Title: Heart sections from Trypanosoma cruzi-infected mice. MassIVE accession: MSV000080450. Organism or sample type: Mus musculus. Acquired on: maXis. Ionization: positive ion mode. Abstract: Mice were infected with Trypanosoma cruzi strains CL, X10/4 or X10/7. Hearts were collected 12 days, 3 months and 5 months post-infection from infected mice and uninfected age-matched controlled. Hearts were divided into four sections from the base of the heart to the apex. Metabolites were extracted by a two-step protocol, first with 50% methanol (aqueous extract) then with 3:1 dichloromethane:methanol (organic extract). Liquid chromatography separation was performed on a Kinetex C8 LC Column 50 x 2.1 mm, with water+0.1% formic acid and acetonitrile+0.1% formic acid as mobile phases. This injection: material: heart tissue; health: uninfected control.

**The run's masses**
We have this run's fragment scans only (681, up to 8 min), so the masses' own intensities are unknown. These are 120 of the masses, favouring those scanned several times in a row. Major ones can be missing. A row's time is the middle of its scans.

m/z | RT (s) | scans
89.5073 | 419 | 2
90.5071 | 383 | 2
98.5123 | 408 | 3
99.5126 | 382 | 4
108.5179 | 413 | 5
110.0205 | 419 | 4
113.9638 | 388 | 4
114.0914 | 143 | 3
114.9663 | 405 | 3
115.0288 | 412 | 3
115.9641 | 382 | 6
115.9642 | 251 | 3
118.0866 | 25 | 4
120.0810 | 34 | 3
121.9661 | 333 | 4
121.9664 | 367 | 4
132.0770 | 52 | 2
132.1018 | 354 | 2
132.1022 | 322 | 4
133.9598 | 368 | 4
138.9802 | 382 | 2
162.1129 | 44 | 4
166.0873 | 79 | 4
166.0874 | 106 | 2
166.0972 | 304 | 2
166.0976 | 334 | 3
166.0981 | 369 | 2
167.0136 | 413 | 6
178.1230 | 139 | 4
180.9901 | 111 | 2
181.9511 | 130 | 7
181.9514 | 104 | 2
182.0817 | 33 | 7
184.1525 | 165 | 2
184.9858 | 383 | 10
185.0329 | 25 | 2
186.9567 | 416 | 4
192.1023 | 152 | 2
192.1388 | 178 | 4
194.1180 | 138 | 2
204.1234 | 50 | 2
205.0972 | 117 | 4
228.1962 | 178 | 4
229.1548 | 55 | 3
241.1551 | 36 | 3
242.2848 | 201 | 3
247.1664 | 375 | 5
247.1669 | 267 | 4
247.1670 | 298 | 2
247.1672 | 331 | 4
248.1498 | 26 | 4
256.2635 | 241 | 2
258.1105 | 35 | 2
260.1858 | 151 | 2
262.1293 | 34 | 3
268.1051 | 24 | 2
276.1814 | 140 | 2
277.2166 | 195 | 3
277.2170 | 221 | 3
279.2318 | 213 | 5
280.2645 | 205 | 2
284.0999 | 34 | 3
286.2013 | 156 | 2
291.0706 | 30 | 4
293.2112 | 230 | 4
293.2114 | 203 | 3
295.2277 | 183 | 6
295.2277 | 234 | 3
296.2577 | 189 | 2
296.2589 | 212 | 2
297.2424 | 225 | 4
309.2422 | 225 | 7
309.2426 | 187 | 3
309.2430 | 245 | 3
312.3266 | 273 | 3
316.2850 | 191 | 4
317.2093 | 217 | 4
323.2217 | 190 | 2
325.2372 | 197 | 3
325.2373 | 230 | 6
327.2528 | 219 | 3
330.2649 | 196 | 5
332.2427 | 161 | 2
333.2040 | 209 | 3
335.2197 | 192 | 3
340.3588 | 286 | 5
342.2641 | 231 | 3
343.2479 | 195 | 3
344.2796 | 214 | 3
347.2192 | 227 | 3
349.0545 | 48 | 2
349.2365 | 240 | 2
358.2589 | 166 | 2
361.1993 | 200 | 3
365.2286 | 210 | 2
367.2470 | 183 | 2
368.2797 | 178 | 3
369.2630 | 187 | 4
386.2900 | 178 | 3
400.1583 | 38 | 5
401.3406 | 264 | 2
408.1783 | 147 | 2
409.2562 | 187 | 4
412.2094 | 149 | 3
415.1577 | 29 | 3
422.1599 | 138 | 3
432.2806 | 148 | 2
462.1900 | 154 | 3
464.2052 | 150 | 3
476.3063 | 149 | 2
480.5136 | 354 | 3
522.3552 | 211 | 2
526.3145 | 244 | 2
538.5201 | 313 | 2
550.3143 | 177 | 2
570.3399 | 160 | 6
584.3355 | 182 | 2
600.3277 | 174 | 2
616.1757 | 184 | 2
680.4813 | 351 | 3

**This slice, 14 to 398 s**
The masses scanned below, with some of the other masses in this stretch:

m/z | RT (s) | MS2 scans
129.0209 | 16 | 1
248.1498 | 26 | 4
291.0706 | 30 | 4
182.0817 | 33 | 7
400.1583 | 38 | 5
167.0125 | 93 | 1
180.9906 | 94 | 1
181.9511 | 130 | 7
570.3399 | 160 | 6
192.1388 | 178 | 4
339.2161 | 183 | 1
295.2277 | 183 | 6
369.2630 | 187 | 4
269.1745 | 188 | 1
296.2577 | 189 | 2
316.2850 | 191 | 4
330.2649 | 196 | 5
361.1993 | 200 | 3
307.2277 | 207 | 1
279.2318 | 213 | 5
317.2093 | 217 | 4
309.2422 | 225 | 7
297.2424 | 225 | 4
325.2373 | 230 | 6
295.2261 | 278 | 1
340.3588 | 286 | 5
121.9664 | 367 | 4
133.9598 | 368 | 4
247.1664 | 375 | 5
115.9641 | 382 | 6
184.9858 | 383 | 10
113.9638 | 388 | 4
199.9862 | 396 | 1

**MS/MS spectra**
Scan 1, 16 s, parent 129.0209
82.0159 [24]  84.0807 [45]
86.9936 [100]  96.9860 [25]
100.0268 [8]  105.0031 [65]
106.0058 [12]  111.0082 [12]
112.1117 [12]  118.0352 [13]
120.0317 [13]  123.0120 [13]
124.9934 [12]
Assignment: No formula scored well. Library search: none.

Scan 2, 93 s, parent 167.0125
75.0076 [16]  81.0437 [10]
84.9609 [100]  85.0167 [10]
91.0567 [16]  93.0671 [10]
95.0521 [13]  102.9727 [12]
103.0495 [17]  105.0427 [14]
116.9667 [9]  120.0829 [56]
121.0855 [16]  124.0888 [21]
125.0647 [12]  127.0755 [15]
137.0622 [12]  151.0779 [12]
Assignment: Reads as inorganic or metal-containing ion. This scan alone may not settle the call.

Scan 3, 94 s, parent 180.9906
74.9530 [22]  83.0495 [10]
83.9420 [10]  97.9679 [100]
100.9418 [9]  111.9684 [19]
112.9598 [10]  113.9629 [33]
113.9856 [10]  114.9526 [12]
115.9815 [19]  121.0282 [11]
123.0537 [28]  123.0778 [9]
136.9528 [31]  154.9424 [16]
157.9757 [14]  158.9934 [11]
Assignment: Reads as inorganic or metal-containing ion. This scan alone may not settle the call.

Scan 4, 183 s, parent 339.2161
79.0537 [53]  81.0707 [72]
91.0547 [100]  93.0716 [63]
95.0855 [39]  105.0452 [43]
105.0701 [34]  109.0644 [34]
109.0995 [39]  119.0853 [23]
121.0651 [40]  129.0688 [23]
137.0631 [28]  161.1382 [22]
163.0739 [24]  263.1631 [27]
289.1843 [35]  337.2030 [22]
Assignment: Best ion formula, uncertain: C19H31O5+.
Structure candidates for C19H30O5 [M+H]+, most likely first: 20% Shiromodiol diacetate, CC(=O)OC1CC(C)=CCCC2(C)OC2C(OC(C)=O)C1C(C)C; 80% not listed
Peak assignments: 263.1631: C16H23O3+ (C3H8O2 lost); 163.0739: C10H11O2+ (C9H20O3 lost); 129.0688: C10H9+; 121.0651: C8H9O+; 119.0853: C9H11+; 109.0644: C7H9O+; 105.0701: C8H9+; 95.0855: C7H11+; 93.0716: C7H9+; 91.0547: C7H7+; 81.0707: C6H9+; 79.0537: C6H7+

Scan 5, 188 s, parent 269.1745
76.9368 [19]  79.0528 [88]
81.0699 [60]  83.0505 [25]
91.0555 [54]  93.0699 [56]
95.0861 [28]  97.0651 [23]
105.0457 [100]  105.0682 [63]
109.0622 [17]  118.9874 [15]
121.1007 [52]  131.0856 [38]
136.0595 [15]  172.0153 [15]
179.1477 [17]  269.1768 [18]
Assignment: Composition C15H25O4+; not identified further. This scan alone may not settle the call.
Peak assignments: 269.1768: precursor; 131.0856: C10H11+; 121.1007: C9H13+ (C6H12O4 lost); 97.0651: C6H9O+ (C9H16O3 lost); 95.0861: C7H11+ (C8H14O4 lost); 93.0699: C7H9+ (C8H16O4 lost); 91.0555: C7H7+ (C8H18O4 lost); 83.0505: C5H7O+ (C10H18O3 lost); 81.0699: C6H9+ (C9H16O4 lost); 79.0528: C6H7+ (C9H18O4 lost)

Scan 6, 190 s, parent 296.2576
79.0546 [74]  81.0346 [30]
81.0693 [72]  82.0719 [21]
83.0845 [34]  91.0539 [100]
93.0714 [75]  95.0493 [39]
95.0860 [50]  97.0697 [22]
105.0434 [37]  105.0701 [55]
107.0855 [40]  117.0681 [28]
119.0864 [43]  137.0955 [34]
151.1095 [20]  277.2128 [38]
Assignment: Best ion formula, uncertain: C18H34NO2+.
Peak assignments: 137.0955: C9H13O+ (C9H21NO lost); 119.0864: C9H11+; 107.0855: C8H11+ (C10H23NO2 lost); 105.0701: C8H9+; 95.0860: C7H11+; 95.0493: C6H7O+; 93.0714: C7H9+; 91.0539: C7H7+; 83.0845: C6H11+; 81.0693: C6H9+; 81.0346: C5H5O+; 79.0546: C6H7+

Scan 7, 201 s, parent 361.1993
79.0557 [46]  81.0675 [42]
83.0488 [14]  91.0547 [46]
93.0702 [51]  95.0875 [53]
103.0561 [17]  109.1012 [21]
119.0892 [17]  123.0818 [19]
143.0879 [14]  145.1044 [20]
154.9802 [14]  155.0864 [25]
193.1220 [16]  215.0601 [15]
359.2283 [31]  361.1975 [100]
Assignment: Composition C19H30NaO5+; not identified further. Another ion of the same compound would help confirm this.
Peak assignments: 361.1975: precursor; 155.0864: C12H11+; 123.0818: C8H11O+; 109.1012: C8H13+; 93.0702: C7H9+; 91.0547: C7H7+; 83.0488: C5H7O+; 79.0557: C6H7+

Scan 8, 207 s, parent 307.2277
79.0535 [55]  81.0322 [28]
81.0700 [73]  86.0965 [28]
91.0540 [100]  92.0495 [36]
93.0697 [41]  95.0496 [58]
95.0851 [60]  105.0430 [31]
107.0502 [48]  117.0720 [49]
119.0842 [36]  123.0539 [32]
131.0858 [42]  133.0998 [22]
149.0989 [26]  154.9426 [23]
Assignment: Fragments with one fitting formula: 131.0858 C10H11+, 86.0965 C5H12N+. No formula scored well. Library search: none.

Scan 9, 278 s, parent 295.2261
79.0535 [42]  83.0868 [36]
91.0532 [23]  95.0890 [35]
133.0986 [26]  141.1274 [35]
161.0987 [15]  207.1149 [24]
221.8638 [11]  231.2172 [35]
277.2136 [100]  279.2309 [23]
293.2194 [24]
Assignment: Composition C18H31O3+; not identified further.

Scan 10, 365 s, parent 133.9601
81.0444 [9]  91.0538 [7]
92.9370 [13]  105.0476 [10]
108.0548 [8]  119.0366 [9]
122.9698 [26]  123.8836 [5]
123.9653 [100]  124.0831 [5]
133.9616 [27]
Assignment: Reads as inorganic or metal-containing ion. This scan alone may not settle the call.

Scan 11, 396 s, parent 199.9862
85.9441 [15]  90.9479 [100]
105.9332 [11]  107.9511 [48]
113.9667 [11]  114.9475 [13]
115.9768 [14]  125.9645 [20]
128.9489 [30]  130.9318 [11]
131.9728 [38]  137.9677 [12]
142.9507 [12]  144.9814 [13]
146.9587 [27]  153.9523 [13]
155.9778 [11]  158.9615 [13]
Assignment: Reads as inorganic or metal-containing ion. This scan alone may not settle the call.

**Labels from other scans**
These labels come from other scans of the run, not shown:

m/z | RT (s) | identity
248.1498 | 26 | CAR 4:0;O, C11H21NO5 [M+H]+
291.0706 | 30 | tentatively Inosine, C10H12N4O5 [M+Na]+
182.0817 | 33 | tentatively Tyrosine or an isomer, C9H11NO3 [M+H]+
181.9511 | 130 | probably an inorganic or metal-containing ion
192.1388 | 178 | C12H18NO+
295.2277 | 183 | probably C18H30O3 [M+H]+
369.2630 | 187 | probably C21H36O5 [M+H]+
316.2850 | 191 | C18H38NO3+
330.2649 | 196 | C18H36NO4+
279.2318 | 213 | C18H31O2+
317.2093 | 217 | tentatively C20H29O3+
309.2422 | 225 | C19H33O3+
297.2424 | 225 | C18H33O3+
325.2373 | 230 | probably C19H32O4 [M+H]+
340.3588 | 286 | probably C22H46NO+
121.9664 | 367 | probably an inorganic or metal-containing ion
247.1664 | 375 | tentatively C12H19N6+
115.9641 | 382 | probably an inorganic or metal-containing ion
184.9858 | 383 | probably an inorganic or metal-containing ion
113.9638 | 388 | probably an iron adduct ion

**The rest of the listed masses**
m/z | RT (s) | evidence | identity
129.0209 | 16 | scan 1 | not assigned
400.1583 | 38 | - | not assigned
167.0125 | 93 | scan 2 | probably an inorganic or metal-containing ion
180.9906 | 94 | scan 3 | probably an inorganic or metal-containing ion
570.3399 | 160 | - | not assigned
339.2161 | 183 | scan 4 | tentatively C19H31O5+
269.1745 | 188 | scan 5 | probably C15H25O4+
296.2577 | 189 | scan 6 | tentatively C18H34NO2+
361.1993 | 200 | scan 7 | probably C19H30NaO5+
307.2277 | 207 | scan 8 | not assigned
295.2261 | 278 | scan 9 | probably C18H31O3+
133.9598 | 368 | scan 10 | probably an inorganic or metal-containing ion
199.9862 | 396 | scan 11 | probably an inorganic or metal-containing ion